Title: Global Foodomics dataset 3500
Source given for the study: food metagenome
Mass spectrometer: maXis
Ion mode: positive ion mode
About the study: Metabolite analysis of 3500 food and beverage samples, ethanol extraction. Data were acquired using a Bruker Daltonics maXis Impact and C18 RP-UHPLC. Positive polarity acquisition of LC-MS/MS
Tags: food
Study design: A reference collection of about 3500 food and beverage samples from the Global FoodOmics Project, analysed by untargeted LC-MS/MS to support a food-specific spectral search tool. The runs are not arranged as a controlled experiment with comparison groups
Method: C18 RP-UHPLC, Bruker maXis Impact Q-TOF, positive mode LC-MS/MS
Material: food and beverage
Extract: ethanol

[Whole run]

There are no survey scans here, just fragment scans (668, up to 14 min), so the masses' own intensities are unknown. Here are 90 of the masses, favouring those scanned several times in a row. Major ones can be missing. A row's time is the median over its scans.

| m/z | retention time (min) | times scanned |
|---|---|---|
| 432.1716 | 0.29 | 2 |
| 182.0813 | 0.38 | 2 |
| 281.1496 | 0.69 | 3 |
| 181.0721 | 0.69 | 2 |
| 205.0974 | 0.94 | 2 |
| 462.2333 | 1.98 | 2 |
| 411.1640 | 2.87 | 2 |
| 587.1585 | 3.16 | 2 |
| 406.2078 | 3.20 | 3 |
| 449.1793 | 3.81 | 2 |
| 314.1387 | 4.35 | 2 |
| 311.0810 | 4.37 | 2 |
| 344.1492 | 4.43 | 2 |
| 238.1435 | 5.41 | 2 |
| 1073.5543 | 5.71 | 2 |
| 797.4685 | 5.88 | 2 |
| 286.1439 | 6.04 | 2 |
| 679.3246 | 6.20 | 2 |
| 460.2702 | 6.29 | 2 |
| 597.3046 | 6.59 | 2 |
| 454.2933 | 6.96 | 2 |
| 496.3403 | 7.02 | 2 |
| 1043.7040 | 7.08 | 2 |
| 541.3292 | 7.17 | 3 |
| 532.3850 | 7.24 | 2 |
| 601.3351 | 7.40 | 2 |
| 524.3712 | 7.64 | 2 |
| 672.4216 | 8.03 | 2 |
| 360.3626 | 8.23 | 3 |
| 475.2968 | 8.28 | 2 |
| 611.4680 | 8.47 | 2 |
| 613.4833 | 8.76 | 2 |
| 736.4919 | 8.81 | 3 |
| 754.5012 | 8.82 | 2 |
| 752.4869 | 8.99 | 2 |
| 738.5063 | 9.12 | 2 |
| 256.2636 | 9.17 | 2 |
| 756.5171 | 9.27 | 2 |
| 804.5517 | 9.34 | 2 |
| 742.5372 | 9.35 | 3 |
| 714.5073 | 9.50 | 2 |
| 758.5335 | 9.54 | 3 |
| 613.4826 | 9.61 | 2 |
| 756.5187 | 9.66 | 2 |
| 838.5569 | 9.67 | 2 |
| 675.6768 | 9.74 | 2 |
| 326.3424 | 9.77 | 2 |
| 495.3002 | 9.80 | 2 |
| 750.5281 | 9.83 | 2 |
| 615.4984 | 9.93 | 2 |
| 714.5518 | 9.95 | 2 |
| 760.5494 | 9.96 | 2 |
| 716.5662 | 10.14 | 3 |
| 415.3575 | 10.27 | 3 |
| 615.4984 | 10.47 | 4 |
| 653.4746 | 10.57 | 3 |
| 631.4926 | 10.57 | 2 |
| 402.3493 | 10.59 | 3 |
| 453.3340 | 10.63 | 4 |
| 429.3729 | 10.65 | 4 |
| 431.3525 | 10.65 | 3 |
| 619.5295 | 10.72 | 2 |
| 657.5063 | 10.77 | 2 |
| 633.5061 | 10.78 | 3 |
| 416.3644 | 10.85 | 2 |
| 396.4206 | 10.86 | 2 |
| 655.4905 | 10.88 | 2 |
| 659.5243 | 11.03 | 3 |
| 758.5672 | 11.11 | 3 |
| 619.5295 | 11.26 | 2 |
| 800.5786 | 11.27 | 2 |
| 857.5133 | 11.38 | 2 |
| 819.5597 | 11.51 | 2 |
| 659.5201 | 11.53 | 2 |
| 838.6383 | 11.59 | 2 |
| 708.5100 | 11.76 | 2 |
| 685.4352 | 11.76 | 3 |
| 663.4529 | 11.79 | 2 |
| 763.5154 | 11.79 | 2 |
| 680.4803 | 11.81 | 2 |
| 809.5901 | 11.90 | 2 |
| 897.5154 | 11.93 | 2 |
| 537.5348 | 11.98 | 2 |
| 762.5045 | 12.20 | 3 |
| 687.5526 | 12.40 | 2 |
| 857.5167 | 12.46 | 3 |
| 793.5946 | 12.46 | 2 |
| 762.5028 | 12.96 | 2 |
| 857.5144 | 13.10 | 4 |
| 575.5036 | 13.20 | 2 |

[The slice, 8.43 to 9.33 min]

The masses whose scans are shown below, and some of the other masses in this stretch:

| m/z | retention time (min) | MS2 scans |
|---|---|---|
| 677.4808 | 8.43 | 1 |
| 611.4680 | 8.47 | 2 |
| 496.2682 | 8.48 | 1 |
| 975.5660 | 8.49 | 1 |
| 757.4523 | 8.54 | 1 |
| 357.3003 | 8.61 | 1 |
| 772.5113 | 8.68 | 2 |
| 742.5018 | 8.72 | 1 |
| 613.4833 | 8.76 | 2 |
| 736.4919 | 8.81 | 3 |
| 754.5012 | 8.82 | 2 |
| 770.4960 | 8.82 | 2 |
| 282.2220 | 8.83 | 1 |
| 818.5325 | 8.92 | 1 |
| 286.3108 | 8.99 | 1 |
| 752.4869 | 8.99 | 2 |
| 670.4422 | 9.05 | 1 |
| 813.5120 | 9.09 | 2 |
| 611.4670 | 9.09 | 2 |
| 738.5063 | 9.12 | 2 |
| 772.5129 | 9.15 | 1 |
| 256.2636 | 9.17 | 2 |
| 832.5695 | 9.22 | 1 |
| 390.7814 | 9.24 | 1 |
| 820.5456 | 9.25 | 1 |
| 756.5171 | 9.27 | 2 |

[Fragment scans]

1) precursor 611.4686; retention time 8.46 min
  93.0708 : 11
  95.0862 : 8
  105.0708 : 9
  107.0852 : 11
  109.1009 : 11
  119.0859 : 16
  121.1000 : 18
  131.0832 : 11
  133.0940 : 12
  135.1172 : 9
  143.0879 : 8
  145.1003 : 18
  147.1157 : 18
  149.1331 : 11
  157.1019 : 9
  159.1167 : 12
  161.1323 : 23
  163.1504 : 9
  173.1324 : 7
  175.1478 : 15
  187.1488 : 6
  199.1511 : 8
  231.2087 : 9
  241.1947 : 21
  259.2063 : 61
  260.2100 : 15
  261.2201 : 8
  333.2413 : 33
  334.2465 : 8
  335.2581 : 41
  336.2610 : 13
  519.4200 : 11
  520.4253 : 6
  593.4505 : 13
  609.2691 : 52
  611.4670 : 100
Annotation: Ion formula C39H63O5+; adduct and structure open.
Peak formulas, by exact mass: m/z 93.0708 C7H9+; m/z 95.0862 C7H11+; m/z 105.0708 C8H9+; m/z 107.0852 C8H11+; m/z 109.1009 C8H13+; m/z 119.0859 C9H11+; m/z 135.1172 C10H15+; m/z 149.1331 C11H17+; m/z 157.1019 C12H13+; m/z 159.1167 C12H15+; m/z 161.1323 C12H17+; m/z 173.1324 C13H17+; m/z 175.1478 C13H19+; m/z 187.1488 C14H19+; m/z 241.1947 C18H25+; m/z 259.2063 C18H27O+; m/z 333.2413 C21H33O3+; m/z 335.2581 C21H35O3+; m/z 519.4200 C36H55O2+ loss of C3H8O3; m/z 611.4670 C39H63O5+ precursor

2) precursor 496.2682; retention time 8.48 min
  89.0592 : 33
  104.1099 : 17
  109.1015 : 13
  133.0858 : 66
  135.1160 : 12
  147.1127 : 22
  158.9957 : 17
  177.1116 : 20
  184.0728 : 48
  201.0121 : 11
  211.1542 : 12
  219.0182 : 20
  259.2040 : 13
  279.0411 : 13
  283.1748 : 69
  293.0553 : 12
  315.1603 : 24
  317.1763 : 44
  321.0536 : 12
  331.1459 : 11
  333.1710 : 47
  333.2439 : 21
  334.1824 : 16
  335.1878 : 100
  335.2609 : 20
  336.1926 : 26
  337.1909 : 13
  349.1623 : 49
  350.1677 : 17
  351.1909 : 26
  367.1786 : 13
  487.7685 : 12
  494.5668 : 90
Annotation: Fragments with one fitting formula: 147.1127 C6H15N2O2+, 109.1015 C8H13+, 89.0592 C4H9O2+. Often a marker: 89.0592 (polyethylene glycol unit); isomers are possible. No formula scored well. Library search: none.

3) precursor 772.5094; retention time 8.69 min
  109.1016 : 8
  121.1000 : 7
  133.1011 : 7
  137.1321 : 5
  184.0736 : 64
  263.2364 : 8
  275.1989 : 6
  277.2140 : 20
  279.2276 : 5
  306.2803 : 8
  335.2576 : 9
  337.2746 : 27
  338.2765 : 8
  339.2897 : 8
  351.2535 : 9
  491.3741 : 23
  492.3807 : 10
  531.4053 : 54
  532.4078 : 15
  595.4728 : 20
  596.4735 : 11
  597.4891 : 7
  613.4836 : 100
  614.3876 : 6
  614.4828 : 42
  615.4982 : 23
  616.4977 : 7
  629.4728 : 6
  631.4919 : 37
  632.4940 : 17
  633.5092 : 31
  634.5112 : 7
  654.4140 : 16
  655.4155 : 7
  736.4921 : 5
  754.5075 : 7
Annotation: Best ion formula, uncertain: C41H75NO10P+.
Peak formulas, by exact mass: m/z 109.1016 C8H13+; m/z 133.1011 C10H13+; m/z 137.1321 C10H17+; m/z 184.0736 C5H15NO4P+; m/z 263.2364 C18H31O+; m/z 306.2803 C20H36NO+; m/z 335.2576 C21H35O3+; m/z 337.2746 C21H37O3+; m/z 339.2897 C21H39O3+; m/z 351.2535 C21H35O4+; m/z 491.3741 C30H51O5+; m/z 492.3807 C26H55NO5P+; m/z 531.4053 C33H55O5+; m/z 597.4891 C39H65O4+; m/z 614.4828 C39H67O3P+•; m/z 615.4982 C39H67O5+; m/z 629.4728 C39H66O4P+; m/z 631.4919 C39H67O6+; m/z 633.5092 C39H69O6+; m/z 654.4140 C35H61NO8P+; m/z 736.4921 C41H71NO8P+ loss of 2 H2O

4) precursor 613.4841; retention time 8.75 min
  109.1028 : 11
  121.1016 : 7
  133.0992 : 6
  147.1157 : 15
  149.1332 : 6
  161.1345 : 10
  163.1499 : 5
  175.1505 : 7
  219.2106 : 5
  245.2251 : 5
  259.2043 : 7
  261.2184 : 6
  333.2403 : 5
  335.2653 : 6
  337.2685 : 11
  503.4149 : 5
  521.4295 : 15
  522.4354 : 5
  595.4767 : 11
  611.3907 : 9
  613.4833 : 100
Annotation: Ion formula C39H65O5+; adduct and structure open.

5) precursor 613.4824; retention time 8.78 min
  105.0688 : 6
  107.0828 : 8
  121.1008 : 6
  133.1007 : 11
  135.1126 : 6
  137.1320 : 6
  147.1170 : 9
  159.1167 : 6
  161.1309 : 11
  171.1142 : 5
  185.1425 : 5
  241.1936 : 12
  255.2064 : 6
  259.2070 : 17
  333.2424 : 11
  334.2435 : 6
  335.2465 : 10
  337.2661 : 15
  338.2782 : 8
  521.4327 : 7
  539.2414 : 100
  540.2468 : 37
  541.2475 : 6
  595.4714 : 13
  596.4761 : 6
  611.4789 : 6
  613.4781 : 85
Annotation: Precursor loses H2O to 595.4714. Fragments with one fitting formula: 159.1167 C12H15+, 147.1170 C11H15+, 137.1320 C10H17+, 135.1126 C5H15N2O2+, 133.1007 C10H13+, 121.1008 C9H13+. No formula scored well. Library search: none.

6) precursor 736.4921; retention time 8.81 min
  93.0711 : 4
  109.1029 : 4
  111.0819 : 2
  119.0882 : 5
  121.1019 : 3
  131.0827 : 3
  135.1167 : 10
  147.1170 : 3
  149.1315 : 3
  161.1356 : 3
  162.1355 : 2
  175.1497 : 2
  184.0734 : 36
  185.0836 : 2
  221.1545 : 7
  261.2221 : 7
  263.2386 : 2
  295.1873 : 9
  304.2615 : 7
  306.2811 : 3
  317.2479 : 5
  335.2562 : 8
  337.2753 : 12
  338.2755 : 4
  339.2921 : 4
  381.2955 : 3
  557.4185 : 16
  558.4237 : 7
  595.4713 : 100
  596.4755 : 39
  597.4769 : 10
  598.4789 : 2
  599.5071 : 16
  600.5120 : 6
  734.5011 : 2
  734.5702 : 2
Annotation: Ion formula C41H71NO8P+; adduct and structure open.

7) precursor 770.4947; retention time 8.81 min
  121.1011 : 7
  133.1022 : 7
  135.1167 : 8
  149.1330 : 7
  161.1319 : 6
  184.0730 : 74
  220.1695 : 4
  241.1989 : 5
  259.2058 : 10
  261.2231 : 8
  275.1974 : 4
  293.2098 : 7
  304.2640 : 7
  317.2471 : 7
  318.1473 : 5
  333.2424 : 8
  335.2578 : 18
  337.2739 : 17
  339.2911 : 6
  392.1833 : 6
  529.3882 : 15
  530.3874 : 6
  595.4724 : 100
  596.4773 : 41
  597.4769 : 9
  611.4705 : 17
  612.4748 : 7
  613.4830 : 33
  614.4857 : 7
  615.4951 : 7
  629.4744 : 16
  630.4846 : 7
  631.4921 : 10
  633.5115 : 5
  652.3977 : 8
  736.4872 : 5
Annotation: Best ion formula, uncertain: C41H73NO10P+.
Peak formulas, by exact mass: m/z 121.1011 C9H13+; m/z 133.1022 C10H13+; m/z 135.1167 C10H15+; m/z 149.1330 C11H17+; m/z 161.1319 C12H17+; m/z 184.0730 C5H15NO4P+; m/z 220.1695 C14H22NO+; m/z 259.2058 C18H27O+; m/z 304.2640 C20H34NO+; m/z 317.2471 C21H33O2+; m/z 318.1473 C14H25NO5P+; m/z 333.2424 C21H33O3+; m/z 335.2578 C21H35O3+; m/z 337.2739 C21H37O3+; m/z 339.2911 C21H39O3+; m/z 392.1833 C17H31NO7P+; m/z 611.4705 C39H63O5+; m/z 630.4846 C35H69NO6P+; m/z 631.4921 C39H67O6+; m/z 633.5115 C39H69O6+; m/z 652.3977 C35H59NO8P+

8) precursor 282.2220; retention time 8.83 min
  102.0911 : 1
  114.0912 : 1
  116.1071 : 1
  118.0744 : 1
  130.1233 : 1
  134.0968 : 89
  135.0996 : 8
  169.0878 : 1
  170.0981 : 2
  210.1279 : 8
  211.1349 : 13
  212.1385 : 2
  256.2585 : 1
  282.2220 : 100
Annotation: Tentatively N-phenyl-4-(2,4,4-trimethylpentan-2-yl)aniline, CC(C)(C)CC(C)(C)c1ccc(Nc2ccccc2)cc1 (C20H27N, [M+H]+). Class: Benzene and substituted derivatives.
Peak formulas, by exact mass: m/z 134.0968 C9H12N+; m/z 210.1279 C15H16N+ loss of C5H12; m/z 211.1349 C15H17N+•; m/z 282.2220 C20H28N+ precursor
Ranked candidates for C20H27N [M+H]+: N-phenyl-4-(2,4,4-trimethylpentan-2-yl)aniline, CC(C)(C)CC(C)(C)c1ccc(Nc2ccccc2)cc1 0.57; DBDPA, CC(C)(C)c1ccc(Nc2ccc(C(C)(C)C)cc2)cc1 0.10; 4-(2-methylheptan-2-yl)-N-phenylaniline, CCCCCC(C)(C)c1ccc(Nc2ccccc2)cc1 0.06; something else 0.27

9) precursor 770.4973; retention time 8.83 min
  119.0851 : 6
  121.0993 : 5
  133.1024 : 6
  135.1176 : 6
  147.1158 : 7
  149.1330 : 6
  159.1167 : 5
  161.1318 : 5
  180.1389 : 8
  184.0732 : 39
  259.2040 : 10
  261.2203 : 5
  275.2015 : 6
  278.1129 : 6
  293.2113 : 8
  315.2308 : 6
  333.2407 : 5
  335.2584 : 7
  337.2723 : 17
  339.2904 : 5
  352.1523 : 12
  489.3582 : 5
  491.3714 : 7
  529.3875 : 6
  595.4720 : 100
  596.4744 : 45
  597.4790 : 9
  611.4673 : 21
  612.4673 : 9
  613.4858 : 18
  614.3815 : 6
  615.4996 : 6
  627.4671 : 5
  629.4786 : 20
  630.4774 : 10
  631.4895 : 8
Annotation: Best ion formula, uncertain: C41H73NO10P+.
Peak formulas, by exact mass: m/z 119.0851 C9H11+; m/z 135.1176 C10H15+; m/z 149.1330 C11H17+; m/z 159.1167 C12H15+; m/z 161.1318 C12H17+; m/z 180.1389 C11H18NO+; m/z 184.0732 C5H15NO4P+; m/z 275.2015 C18H27O2+; m/z 293.2113 C18H29O3+; m/z 315.2308 C21H31O2+; m/z 335.2584 C21H35O3+; m/z 339.2904 C21H39O3+; m/z 352.1523 C14H27NO7P+; m/z 489.3582 C30H49O5+; m/z 613.4858 C39H65O5+; m/z 614.3815 C32H57NO8P+; m/z 615.4996 C39H67O5+; m/z 629.4786 C39H65O6+

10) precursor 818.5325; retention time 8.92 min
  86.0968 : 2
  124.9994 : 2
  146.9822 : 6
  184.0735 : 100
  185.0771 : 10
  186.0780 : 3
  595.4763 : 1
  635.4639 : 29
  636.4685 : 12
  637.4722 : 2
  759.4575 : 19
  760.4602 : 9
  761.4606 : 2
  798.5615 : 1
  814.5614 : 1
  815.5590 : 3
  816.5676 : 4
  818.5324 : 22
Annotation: Best ion formula, uncertain: C44H78NNaO9P+.
Peak formulas, by exact mass: m/z 146.9822 C2H5NaO4P+; m/z 759.4575 C41H69NaO9P+ loss of C3H9N; m/z 818.5324 C44H78NNaO9P+ precursor

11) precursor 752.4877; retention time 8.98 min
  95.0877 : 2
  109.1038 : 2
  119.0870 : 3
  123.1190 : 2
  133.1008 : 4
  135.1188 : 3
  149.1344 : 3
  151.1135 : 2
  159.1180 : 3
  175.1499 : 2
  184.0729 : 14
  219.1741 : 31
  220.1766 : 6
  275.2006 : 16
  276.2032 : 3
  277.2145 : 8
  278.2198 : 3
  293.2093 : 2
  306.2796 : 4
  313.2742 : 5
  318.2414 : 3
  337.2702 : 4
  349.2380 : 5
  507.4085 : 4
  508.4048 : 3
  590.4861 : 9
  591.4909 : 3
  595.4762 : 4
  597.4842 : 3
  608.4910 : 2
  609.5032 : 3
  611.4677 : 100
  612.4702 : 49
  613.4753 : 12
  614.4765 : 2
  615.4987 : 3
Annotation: Best ion formula, uncertain: C41H71NO9P+. Class: Glycerophospholipids.
Peak formulas, by exact mass: m/z 184.0729 C5H15NO4P+; m/z 219.1741 C15H23O+; m/z 275.2006 C18H27O2+; m/z 313.2742 C19H37O3+; m/z 349.2380 C21H33O4+; m/z 611.4677 C39H63O5+

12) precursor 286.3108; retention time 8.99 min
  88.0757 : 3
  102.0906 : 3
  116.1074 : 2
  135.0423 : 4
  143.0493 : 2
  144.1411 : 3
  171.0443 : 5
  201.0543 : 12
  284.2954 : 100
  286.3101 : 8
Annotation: Ion formula C18H40NO+; adduct and structure open.

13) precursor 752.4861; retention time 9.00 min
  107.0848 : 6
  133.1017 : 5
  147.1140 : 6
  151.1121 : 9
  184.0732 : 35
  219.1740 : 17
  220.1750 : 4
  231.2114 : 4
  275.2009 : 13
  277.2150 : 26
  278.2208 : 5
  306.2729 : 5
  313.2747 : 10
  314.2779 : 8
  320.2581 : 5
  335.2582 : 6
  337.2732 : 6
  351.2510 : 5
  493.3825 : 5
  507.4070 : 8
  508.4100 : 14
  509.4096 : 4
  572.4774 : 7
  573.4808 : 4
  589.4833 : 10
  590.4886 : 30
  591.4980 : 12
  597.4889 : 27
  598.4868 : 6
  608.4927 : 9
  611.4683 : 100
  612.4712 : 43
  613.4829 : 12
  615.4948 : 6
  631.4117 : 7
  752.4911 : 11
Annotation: Best ion formula, uncertain: C41H71NO9P+. Class: Glycerophospholipids.
Peak formulas, by exact mass: m/z 107.0848 C8H11+; m/z 133.1017 C10H13+; m/z 151.1121 C10H15O+; m/z 184.0732 C5H15NO4P+; m/z 219.1740 C15H23O+; m/z 231.2114 C17H27+; m/z 275.2009 C18H27O2+; m/z 313.2747 C19H37O3+; m/z 320.2581 C20H34NO2+; m/z 335.2582 C21H35O3+; m/z 337.2732 C21H37O3+; m/z 493.3825 C30H54O3P+; m/z 507.4070 C31H55O5+; m/z 589.4833 C37H65O5+; m/z 590.4886 C37H66O5+•; m/z 591.4980 C37H67O5+; m/z 597.4889 C39H65O4+; m/z 611.4683 C39H63O5+; m/z 613.4829 C39H65O5+; m/z 631.4117 C37H60O6P+; m/z 752.4911 C41H71NO9P+ precursor

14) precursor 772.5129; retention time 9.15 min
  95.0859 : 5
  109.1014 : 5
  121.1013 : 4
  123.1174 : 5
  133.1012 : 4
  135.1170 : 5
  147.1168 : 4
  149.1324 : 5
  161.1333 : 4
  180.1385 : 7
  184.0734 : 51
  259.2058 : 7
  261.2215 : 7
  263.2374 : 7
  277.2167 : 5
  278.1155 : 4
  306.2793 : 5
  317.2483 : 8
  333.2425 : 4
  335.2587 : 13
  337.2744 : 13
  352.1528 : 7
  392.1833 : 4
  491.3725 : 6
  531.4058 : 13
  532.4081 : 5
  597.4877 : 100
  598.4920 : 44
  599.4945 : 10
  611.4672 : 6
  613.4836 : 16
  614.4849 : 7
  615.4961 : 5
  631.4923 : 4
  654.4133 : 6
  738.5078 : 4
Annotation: Probably PS 35:3, C41H74NO10P, as [M+H]+.
Peak formulas, by exact mass: m/z 95.0859 C7H11+; m/z 109.1014 C8H13+; m/z 121.1013 C9H13+; m/z 123.1174 C9H15+; m/z 135.1170 C10H15+; m/z 147.1168 C11H15+; m/z 149.1324 C11H17+; m/z 180.1385 C11H18NO+; m/z 184.0734 C5H15NO4P+; m/z 259.2058 C18H27O+; m/z 261.2215 C18H29O+; m/z 263.2374 C18H31O+; m/z 277.2167 C18H29O2+; m/z 306.2793 C20H36NO+; m/z 317.2483 C21H33O2+; m/z 333.2425 C21H33O3+; m/z 335.2587 C21H35O3+; m/z 337.2744 C21H37O3+; m/z 352.1528 C14H27NO7P+; m/z 392.1833 C17H31NO7P+; m/z 491.3725 C30H51O5+; m/z 531.4058 C33H55O5+; m/z 654.4133 C35H61NO8P+

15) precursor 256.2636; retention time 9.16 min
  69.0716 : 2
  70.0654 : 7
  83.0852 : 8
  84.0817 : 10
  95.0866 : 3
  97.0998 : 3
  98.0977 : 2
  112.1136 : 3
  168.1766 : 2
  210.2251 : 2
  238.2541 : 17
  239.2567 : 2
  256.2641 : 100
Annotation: C16H34NO+; most likely C16H33NO as [M+H]+. No structure assigned. A better scan would help confirm this.
Peak formulas, by exact mass: m/z 70.0654 C4H8N+; m/z 83.0852 C6H11+; m/z 84.0817 C5H10N+; m/z 95.0866 C7H11+; m/z 238.2541 C16H32N+ loss of H2O; m/z 256.2641 C16H34NO+ precursor

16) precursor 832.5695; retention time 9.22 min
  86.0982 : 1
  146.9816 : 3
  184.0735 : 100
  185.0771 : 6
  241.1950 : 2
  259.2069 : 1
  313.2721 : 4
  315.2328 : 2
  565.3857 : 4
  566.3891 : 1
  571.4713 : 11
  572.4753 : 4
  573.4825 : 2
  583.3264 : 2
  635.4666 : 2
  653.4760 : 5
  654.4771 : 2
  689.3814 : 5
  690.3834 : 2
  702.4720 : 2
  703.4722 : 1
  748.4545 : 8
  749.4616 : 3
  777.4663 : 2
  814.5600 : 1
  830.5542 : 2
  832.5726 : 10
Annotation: C44H83NO11P+; most likely C44H82NO11P as [M+H]+. No structure assigned. Class: Glycerophospholipids.
Peak formulas, by exact mass: m/z 184.0735 C5H15NO4P+; m/z 565.3857 C29H58O8P+; m/z 571.4713 C37H63O4+; m/z 832.5726 C44H83NO11P+ precursor
Ranked candidates for C44H82NO11P [M+H]+: p-isopgf2-pc, CCCCCCCCCCCCCCCC(=O)OCC(COP(=O)([O-])OCC[N+](C)(C)C)OC(=O)CCCC=CCC1C(O)CC(O)C1C=CC(O)CCCCC 0.20; CCC=CCC(O)C=CC1OC(O)CC(O)C1CC=CCCCC(=O)OC(COCCCCCCCCCCCCCCCC)COP(=O)([O-])OCC[N+](C)(C)C 0.03; something else 0.77

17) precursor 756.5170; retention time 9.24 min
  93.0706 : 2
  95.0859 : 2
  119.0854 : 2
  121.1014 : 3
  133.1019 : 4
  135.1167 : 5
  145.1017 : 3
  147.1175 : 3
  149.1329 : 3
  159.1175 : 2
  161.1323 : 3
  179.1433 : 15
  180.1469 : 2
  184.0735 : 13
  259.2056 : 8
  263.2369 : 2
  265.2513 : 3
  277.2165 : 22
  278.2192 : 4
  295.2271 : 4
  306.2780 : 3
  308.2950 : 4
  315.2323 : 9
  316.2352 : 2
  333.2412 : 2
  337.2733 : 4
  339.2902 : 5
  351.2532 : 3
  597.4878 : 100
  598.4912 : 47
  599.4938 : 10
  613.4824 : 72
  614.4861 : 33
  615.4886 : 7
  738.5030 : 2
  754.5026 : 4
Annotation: Best ion formula, uncertain: C41H75NO9P+.
Peak formulas, by exact mass: m/z 135.1167 C10H15+; m/z 179.1433 C12H19O+; m/z 184.0735 C5H15NO4P+; m/z 259.2056 C18H27O+; m/z 277.2165 C18H29O2+; m/z 308.2950 C20H38NO+; m/z 315.2323 C21H31O2+; m/z 339.2902 C21H39O3+

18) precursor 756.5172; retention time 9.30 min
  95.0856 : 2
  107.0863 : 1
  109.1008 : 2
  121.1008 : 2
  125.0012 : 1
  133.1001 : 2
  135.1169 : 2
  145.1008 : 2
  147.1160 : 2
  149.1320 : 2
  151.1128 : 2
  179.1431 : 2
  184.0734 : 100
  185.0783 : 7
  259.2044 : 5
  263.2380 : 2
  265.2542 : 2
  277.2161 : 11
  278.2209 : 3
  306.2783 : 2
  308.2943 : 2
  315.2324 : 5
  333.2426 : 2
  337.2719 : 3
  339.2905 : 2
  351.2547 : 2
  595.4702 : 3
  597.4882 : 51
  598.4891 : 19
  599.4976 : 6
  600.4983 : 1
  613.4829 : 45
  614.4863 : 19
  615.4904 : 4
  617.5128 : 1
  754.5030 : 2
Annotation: Best ion formula, uncertain: C41H75NO9P+.
Peak formulas, by exact mass: m/z 184.0734 C5H15NO4P+; m/z 277.2161 C18H29O2+; m/z 315.2324 C21H31O2+

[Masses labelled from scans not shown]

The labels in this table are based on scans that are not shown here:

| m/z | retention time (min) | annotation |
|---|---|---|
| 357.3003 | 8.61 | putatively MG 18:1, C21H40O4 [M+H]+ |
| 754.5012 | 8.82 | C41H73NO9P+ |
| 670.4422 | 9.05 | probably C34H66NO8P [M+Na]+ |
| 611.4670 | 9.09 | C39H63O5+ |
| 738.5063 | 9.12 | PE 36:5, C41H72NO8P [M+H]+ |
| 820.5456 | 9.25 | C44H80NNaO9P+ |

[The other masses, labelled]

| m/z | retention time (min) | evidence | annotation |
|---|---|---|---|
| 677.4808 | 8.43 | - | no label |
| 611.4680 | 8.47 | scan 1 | C39H63O5+ |
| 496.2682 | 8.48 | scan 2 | no label |
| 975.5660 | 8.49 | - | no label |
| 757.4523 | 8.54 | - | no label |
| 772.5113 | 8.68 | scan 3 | tentatively C41H75NO10P+ |
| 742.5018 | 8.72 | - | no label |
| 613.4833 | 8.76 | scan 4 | probably C39H65O5+ |
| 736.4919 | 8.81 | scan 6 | probably C41H71NO8P+ |
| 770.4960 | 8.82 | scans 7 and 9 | tentatively C41H73NO10P+ |
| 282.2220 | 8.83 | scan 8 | tentatively N-phenyl-4-(2,4,4-trimethylpentan-2-yl)aniline, C20H27N [M+H]+, usually a lab contaminant |
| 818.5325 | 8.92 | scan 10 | tentatively C44H78NNaO9P+ |
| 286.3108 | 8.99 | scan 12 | probably C18H40NO+ |
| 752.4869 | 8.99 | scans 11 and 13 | tentatively C41H71NO9P+ |
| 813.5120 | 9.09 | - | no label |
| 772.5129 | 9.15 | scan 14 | likely PS 35:3, C41H74NO10P [M+H]+ |
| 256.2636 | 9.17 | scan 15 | probably C16H33NO [M+H]+ |
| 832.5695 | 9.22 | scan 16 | probably C44H82NO11P [M+H]+ |
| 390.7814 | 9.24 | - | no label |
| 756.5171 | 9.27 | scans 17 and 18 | tentatively C41H75NO9P+ |